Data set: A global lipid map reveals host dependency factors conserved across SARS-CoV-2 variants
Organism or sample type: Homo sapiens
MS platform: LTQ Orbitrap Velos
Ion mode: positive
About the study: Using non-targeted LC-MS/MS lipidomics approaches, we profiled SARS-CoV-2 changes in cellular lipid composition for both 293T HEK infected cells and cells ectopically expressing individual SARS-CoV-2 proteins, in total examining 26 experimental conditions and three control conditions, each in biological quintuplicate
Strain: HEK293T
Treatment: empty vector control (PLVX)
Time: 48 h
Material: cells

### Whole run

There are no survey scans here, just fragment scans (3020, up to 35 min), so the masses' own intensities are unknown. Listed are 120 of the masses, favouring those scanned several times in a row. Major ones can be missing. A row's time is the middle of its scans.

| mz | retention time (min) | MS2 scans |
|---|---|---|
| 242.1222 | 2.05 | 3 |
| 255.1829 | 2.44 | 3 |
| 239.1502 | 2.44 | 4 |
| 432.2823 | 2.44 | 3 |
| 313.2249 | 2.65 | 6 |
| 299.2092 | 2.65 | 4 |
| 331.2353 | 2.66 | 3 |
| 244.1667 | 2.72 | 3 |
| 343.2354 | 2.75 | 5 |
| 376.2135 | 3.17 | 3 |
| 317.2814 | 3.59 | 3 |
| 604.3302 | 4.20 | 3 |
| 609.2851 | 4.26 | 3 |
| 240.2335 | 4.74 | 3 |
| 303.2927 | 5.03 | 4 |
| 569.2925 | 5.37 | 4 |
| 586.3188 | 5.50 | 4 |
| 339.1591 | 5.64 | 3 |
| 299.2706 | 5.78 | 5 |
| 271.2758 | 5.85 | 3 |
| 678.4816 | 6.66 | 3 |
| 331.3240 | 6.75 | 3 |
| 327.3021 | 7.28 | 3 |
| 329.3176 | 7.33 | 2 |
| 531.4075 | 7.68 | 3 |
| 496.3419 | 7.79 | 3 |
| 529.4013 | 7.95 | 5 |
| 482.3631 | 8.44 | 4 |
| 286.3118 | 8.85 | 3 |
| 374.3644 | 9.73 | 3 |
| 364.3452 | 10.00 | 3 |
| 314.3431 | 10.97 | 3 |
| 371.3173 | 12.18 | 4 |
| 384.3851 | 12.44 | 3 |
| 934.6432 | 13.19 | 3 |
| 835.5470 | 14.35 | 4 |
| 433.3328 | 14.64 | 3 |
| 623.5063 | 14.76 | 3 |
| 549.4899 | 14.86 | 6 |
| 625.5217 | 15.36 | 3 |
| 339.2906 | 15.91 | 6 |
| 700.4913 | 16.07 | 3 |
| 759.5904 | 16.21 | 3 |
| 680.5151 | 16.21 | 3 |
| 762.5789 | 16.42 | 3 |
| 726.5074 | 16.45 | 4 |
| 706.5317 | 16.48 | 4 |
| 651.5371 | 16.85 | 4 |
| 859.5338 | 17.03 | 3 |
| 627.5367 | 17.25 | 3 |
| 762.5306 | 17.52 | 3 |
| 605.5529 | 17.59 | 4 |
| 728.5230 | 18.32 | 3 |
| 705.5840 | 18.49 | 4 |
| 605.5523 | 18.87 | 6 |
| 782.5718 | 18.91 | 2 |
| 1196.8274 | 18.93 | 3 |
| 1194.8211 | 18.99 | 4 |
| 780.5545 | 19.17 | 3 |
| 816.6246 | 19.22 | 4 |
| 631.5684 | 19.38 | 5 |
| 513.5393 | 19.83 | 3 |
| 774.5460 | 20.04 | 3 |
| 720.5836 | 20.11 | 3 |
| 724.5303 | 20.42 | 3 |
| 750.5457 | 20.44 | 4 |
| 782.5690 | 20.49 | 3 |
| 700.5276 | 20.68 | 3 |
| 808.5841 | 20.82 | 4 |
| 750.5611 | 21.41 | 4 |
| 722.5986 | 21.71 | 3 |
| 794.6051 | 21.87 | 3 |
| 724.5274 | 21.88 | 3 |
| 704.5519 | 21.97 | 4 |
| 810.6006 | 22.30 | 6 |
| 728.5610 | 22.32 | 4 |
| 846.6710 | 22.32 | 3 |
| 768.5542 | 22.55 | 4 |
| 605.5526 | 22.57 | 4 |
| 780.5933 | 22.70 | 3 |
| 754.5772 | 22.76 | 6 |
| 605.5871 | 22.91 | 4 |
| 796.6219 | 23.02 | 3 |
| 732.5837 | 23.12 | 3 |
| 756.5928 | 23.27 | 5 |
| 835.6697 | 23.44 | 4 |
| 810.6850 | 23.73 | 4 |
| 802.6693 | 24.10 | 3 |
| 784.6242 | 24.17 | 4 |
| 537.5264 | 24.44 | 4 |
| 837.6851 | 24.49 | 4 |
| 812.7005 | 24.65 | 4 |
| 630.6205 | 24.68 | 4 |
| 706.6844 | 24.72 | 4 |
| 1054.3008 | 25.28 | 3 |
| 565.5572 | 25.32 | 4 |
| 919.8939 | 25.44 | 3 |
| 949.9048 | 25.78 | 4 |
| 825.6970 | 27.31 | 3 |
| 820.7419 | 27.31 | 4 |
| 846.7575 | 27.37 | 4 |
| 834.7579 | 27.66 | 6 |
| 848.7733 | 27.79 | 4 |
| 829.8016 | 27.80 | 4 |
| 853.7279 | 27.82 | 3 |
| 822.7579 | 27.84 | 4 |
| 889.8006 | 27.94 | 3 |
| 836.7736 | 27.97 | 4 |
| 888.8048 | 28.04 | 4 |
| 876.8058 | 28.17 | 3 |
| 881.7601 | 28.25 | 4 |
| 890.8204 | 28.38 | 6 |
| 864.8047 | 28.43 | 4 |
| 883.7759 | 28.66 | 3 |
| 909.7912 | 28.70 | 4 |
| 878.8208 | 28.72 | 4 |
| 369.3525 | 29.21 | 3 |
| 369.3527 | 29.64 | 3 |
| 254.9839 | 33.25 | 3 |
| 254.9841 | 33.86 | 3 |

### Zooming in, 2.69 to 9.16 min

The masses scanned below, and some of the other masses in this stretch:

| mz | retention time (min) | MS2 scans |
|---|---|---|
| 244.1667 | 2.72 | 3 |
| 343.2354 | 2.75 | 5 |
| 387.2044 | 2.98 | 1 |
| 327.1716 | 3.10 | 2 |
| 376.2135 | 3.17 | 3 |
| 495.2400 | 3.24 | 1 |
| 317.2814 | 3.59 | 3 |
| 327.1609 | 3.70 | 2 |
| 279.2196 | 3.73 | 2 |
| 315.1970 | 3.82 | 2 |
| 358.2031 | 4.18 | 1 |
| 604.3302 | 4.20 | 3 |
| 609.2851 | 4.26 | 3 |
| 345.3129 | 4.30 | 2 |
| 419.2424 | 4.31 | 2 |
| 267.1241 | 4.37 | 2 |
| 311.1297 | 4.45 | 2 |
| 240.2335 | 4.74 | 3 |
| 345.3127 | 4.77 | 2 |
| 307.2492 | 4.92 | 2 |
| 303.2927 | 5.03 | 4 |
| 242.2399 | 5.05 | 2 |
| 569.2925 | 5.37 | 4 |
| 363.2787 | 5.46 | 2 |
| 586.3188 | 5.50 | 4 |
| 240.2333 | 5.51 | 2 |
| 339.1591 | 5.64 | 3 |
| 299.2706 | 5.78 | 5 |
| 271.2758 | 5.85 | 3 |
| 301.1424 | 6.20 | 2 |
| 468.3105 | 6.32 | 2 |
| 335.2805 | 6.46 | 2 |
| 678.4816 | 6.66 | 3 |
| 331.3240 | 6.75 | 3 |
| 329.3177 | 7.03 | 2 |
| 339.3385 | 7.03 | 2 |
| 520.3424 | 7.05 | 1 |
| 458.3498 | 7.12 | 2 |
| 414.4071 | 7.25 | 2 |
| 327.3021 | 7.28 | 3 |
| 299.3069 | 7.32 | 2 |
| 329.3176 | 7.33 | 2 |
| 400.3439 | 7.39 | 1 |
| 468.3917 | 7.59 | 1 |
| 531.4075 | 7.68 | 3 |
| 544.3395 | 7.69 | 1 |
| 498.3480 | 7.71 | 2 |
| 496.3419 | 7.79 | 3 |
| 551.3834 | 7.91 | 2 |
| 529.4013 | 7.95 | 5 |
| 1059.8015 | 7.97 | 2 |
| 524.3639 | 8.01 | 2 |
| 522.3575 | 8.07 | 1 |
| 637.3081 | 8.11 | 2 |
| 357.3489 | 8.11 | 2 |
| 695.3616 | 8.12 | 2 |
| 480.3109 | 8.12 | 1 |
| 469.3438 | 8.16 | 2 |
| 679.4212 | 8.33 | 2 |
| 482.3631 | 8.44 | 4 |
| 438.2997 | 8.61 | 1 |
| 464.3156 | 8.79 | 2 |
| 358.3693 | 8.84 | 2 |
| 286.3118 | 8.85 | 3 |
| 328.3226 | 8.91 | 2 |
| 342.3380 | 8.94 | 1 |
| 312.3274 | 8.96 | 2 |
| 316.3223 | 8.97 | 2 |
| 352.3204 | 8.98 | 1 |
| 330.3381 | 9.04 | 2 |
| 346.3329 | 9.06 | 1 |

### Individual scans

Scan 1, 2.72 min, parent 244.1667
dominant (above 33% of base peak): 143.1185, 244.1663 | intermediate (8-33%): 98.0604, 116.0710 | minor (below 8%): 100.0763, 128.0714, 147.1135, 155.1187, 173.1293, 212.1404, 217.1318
Formula only (level 4): C11H21N3O3, [M+H]+.
Peak formulas, by exact mass:
98.0604 C5H8NO+
100.0763 C5H10NO+
116.0710 C5H10NO2+
128.0714 C6H10NO2+
143.1185 C7H15N2O+
147.1135 C6H15N2O2+ (loss of C5H7NO)
155.1187 C8H15N2O+ (loss of C3H7NO2)
173.1293 C8H17N2O2+ (loss of C3H5NO)
212.1404 C10H18N3O2+ (loss of CH4O)
244.1663 C11H22N3O3+ (precursor)

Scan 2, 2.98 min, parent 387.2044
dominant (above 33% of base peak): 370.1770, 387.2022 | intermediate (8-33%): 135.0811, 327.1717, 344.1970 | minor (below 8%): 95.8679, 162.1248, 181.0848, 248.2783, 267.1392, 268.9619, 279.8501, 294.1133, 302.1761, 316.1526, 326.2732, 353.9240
Composition C20H27N4O4+; not identified further.
Peak formulas, by exact mass:
135.0811 C9H11O+
162.1248 C6H16N3O2+
267.1392 C18H19O2+
294.1133 C18H16NO3+
302.1761 C18H24NO3+ (loss of C2H3N3O)
327.1717 C19H23N2O3+ (loss of CH4N2O)
344.1970 C19H26N3O3+ (loss of HNCO)
370.1770 C20H24N3O4+ (loss of NH3)
387.2022 C20H27N4O4+ (precursor)

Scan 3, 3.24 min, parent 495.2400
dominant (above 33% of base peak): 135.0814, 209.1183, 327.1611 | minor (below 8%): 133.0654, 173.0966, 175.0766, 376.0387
Ion C29H35O7+, likely [M+H]+ of C29H34O7; structure open. Class: Benzene and substituted derivatives.
Peak formulas, by exact mass:
133.0654 C9H9O+
135.0814 C9H11O+
173.0966 C12H13O+
175.0766 C11H11O2+
209.1183 C12H17O3+
327.1611 C20H23O4+
Ranked candidates for C29H34O7 [M+H]+:
CC(=O)c1ccc(OCC(O)COc2ccc(C(C)(C)c3ccc(OCC(O)CO)cc3)cc2)cc1 (in silico): 0.21
not listed: 0.79

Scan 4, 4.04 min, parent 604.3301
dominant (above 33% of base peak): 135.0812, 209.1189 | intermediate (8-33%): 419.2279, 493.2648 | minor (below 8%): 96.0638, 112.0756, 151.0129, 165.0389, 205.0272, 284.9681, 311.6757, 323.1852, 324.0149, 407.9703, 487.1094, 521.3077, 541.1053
Composition C36H46NO7+; not identified further. Class: Benzene and substituted derivatives.
Peak formulas, by exact mass:
135.0812 C9H11O+
209.1189 C12H17O3+
323.1852 C18H27O5+
493.2648 C33H35NO3+•

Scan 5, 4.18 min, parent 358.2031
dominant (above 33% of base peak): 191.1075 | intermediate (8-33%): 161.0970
Composition C21H28NO4+; not identified further.
Peak formulas, by exact mass:
161.0970 C11H13O+
191.1075 C12H15O2+

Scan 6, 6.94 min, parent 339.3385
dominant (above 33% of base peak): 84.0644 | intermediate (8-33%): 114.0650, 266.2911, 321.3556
Tentative composition C21H43N2O+. This scan alone may not settle the call. Some main peaks are unassigned, so the spectrum may be mixed.

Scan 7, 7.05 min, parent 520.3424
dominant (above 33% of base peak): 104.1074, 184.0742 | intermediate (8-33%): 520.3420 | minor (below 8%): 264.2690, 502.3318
Fragments are those of a lysophosphatidylcholine. Mass fits LPC 18:2, C26H50NO7P, as [M+H]+.
Peak formulas, by exact mass:
104.1074 C5H14NO+
184.0742 C5H15NO4P+
264.2690 C18H34N+
502.3318 C26H49NO6P+ (loss of H2O)
520.3420 C26H51NO7P+ (precursor)

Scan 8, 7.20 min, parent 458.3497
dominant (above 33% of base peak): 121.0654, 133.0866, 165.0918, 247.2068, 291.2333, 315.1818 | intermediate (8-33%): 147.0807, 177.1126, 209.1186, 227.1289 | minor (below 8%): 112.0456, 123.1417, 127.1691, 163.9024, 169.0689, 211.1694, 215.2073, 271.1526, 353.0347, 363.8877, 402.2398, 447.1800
Ion C25H48NO6+, likely [M+NH4]+ of C25H44O6; structure open. Class: Benzene and substituted derivatives.
Peak formulas, by exact mass:
121.0654 C8H9O+
147.0807 C10H11O+
165.0918 C10H13O2+
209.1186 C12H17O3+
211.1694 C13H23O2+
227.1289 C12H19O4+
247.2068 C17H27O+
315.1818 C16H27O6+
Ranked candidates for C25H44O6 [M+NH4]+:
CCCCCCC(C)(C)c1ccc(OCCOCCOCCOCCOCCO)cc1: 0.43
CCCCCCCCCc1ccc(OCCOCCOCCOCCOCCO)cc1: 0.11
CCCCCC(C)(CC)c1ccc(OCCOCCOCCOCCOCCO)cc1: 0.04
CCC(C)CCC(CC)c1ccc(OCCOCCOCCOCCOCCO)cc1: 0.04
not listed: 0.38

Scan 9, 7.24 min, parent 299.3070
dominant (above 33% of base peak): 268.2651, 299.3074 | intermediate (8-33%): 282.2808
Ion C18H39N2O+, likely [M+H]+ of C18H38N2O; structure open.
Peak formulas, by exact mass:
268.2651 C17H34NO+ (loss of CH5N)
282.2808 C18H36NO+ (loss of NH3)
299.3074 C18H39N2O+ (precursor)
Ranked candidates for C18H38N2O [M+H]+:
N-[3-(methylamino)propyl]tetradecanamide, CCCCCCCCCCCCCC(=O)NCCCNC: 0.39
not listed: 0.61

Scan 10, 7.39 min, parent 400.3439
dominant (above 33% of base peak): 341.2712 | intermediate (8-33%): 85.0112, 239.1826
Composition C23H46NO4+; not identified further.
Peak formulas, by exact mass:
341.2712 C20H37O4+ (loss of C3H9N)

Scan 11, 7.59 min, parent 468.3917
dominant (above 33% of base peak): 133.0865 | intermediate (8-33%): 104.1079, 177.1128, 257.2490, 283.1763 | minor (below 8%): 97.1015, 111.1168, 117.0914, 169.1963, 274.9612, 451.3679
Ion C24H54NO7+, likely [M+NH4]+ of C24H50O7; structure open. Class: Organooxygen compounds.
Peak formulas, by exact mass:
97.1015 C7H13+
111.1168 C8H15+
117.0914 C6H13O2+
169.1963 C12H25+
257.2490 C16H33O2+
283.1763 C12H27O7+
Ranked candidates for C24H50O7 [M+NH4]+:
Hexaethylene glycol monododecyl ether, CCCCCCCCCCCCOCCOCCOCCOCCOCCOCCO: 0.55
not listed: 0.45

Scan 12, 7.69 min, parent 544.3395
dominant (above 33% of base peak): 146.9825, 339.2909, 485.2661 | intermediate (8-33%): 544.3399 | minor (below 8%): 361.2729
Ion C26H52NNaO7P+, likely [M+Na]+ of C26H52NO7P; structure open. Class: Glycerophospholipids.
Peak formulas, by exact mass:
146.9825 C2H5NaO4P+
339.2909 C21H39O3+
361.2729 C21H38NaO3+
485.2661 C23H43NaO7P+ (loss of C3H9N)
544.3399 C26H52NNaO7P+ (precursor)

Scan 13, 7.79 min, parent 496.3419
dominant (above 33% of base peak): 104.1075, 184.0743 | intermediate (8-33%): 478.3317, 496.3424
LPC 16:0, C24H50NO7P, [M+H]+; lysophosphatidylcholine by its class-specific fragments.
Peak formulas, by exact mass:
104.1075 C5H14NO+
184.0743 C5H15NO4P+
478.3317 C24H49NO6P+ (loss of H2O)
496.3424 C24H51NO7P+ (precursor)

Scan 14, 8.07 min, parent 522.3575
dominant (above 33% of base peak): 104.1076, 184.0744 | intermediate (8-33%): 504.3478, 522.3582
Lipid: LPC 18:1 (C26H52NO7P, [M+H]+).
Peak formulas, by exact mass:
104.1076 C5H14NO+
184.0744 C5H15NO4P+
504.3478 C26H51NO6P+ (loss of H2O)
522.3582 C26H53NO7P+ (precursor)

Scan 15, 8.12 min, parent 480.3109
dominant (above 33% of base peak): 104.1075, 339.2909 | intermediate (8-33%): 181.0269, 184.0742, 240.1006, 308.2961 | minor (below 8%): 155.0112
Composition C23H47NO7P+; not identified further. Class: Glycerophospholipids.
Peak formulas, by exact mass:
104.1075 C5H14NO+
155.0112 C3H8O5P+
181.0269 C5H10O5P+
184.0742 C5H15NO4P+
240.1006 C8H19NO5P+
308.2961 C20H38NO+
339.2909 C21H39O3+

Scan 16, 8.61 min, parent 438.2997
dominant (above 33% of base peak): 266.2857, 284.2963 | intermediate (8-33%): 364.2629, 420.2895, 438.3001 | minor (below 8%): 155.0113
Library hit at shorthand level: LPE O-16:1 | C21H44NO6P | [M+H]+. The chain is known only by its carbons and double bonds. Compound class: ether lysophosphatidylethanolamine.
Peak formulas, by exact mass:
155.0113 C3H8O5P+
266.2857 C18H36N+
284.2963 C18H38NO+
364.2629 C18H39NO4P+ (loss of C3H6O2)
420.2895 C21H43NO5P+ (loss of H2O)
438.3001 C21H45NO6P+ (precursor)

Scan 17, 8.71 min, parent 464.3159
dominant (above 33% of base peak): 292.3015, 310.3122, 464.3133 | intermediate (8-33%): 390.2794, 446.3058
Lipid LPE O-18:2 (C23H46NO6P, [M+H]+); chains and positions are not fixed.
Peak formulas, by exact mass:
292.3015 C20H38N+
310.3122 C20H40NO+
390.2794 C20H41NO4P+ (loss of C3H6O2)
446.3058 C23H45NO5P+ (loss of H2O)
464.3133 C23H47NO6P+ (precursor)

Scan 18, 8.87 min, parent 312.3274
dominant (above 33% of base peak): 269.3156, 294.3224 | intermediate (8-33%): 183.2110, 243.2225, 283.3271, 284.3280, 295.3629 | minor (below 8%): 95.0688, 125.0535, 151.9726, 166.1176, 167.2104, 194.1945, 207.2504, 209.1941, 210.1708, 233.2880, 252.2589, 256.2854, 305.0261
Tentative composition C20H42NO+. Some main peaks are unassigned, so the spectrum may be mixed.

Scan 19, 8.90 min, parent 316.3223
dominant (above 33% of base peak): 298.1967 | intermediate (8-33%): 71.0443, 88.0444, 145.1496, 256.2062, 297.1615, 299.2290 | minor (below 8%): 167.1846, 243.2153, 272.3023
Tentative composition C19H42NO2+. Some main peaks are unassigned, so the spectrum may be mixed.

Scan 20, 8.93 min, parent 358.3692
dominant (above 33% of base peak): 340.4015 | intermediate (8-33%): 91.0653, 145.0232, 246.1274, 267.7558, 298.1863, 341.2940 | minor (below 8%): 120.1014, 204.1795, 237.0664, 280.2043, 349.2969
Tentative composition C22H48NO2+. Some main peaks are unassigned, so the spectrum may be mixed.

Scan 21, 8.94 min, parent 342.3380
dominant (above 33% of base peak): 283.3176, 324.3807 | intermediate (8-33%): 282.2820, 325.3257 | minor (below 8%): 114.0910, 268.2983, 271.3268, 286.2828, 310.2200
Tentative composition C21H44NO2+. Some main peaks are unassigned, so the spectrum may be mixed.

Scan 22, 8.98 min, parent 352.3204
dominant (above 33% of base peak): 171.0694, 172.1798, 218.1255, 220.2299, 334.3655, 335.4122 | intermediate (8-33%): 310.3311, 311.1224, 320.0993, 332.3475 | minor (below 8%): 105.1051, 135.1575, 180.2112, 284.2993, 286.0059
Tentative composition C20H43NNaO2+. This ion alone may not settle the call. Some main peaks are unassigned, so the spectrum may be mixed.

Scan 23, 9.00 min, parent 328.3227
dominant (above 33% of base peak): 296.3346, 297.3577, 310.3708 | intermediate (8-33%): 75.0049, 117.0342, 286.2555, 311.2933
Tentative composition C20H42NO2+. This scan alone may not settle the call. Some main peaks are unassigned, so the spectrum may be mixed.

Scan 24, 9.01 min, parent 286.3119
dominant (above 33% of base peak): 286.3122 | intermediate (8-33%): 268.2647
Tentative composition C18H40NO+. This scan alone may not settle the call.

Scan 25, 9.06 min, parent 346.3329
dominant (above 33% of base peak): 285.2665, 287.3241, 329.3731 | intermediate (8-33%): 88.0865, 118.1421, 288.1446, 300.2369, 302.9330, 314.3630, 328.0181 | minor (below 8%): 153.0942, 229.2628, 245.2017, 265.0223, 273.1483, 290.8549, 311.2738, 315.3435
Composition C20H44NO3+; not identified further. Some main peaks are unassigned, so the spectrum may be mixed.

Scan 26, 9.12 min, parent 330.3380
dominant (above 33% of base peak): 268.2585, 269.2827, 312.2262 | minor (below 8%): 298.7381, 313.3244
Tentative composition C20H44NO2+. Some main peaks are unassigned, so the spectrum may be mixed.

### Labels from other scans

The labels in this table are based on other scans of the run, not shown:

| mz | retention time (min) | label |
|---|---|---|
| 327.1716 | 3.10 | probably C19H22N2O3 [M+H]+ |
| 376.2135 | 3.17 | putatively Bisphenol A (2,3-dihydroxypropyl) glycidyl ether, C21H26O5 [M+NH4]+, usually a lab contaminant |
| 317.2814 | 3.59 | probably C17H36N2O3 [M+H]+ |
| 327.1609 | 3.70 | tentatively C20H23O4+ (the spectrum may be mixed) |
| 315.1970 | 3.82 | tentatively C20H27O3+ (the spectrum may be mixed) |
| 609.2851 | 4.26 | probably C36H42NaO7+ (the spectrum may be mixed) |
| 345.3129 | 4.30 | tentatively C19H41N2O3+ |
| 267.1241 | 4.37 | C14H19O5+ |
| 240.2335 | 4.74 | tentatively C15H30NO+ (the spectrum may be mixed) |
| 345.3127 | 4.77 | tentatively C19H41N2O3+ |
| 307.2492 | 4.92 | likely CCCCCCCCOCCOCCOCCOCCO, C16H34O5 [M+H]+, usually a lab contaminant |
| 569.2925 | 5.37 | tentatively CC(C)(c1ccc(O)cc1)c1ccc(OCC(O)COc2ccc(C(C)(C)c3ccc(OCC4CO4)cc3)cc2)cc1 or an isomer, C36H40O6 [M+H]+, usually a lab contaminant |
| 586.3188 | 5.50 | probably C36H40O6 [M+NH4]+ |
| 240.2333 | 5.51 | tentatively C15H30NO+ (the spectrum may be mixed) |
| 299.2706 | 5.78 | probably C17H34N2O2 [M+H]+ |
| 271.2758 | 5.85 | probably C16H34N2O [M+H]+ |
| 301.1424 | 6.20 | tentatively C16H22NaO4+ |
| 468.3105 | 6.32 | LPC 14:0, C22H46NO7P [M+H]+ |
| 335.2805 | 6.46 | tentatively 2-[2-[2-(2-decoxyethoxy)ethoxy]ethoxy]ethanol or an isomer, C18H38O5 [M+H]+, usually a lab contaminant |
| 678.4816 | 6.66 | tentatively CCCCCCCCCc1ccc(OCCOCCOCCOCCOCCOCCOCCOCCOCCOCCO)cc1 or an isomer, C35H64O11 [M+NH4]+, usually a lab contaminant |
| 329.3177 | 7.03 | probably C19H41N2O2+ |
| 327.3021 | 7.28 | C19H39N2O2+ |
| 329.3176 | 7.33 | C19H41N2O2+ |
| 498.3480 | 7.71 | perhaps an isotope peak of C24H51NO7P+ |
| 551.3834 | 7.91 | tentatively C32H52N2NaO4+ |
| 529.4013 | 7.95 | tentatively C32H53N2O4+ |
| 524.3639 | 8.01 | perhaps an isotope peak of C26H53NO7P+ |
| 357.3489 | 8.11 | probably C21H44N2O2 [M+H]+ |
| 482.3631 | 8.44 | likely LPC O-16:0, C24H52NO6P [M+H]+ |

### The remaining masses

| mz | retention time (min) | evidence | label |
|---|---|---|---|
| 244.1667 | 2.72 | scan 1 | probably C11H21N3O3 [M+H]+ |
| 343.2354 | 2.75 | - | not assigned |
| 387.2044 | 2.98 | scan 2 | C20H27N4O4+ |
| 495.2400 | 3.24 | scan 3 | probably C29H34O7 [M+H]+ |
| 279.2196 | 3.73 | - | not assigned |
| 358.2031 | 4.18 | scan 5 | C21H28NO4+ |
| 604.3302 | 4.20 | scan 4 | C36H46NO7+ |
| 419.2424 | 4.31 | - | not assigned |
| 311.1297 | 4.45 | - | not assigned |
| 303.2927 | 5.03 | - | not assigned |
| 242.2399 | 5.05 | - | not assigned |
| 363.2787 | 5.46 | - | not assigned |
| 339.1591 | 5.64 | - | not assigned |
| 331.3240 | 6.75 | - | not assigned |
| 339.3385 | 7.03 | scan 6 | tentatively C21H43N2O+ (the spectrum may be mixed) |
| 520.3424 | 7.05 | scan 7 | LPC 18:2, C26H50NO7P [M+H]+ |
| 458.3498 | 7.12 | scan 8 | probably C25H44O6 [M+NH4]+ |
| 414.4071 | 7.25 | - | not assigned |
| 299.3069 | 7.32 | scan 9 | probably C18H38N2O [M+H]+ |
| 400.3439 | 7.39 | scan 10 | C23H46NO4+ |
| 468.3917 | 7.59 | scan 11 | probably C24H50O7 [M+NH4]+ |
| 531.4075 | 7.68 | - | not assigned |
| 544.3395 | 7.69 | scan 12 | probably C26H52NO7P [M+Na]+ |
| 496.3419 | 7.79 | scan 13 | LPC 16:0, C24H50NO7P [M+H]+ |
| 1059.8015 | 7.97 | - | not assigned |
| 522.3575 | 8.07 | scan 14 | LPC 18:1, C26H52NO7P [M+H]+ |
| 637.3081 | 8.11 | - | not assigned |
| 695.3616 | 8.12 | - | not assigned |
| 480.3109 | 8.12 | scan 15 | C23H47NO7P+ |
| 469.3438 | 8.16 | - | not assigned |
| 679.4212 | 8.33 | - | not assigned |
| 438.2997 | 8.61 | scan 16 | putatively LPE O-16:1, C21H44NO6P [M+H]+ |
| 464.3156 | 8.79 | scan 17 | LPE O-18:2, C23H46NO6P [M+H]+ |
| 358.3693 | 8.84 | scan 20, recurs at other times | tentatively C22H48NO2+ (the spectrum may be mixed) (perhaps background, or a peak's tail) |
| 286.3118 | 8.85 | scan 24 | tentatively C18H40NO+ |
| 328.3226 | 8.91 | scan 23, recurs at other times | tentatively C20H42NO2+ (the spectrum may be mixed) (perhaps background, or a peak's tail) |
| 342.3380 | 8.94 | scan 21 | tentatively C21H44NO2+ (the spectrum may be mixed) |
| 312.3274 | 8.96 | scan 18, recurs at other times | tentatively C20H42NO+ (the spectrum may be mixed) (perhaps background, or a peak's tail) |
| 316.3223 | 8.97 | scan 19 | tentatively C19H42NO2+ (the spectrum may be mixed) |
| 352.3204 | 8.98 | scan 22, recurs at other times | tentatively C20H43NNaO2+ (the spectrum may be mixed) (perhaps background, or a peak's tail) |
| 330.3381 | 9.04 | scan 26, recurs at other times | tentatively C20H44NO2+ (the spectrum may be mixed) (perhaps background, or a peak's tail) |
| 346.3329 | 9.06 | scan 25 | probably C20H44NO3+ (the spectrum may be mixed) |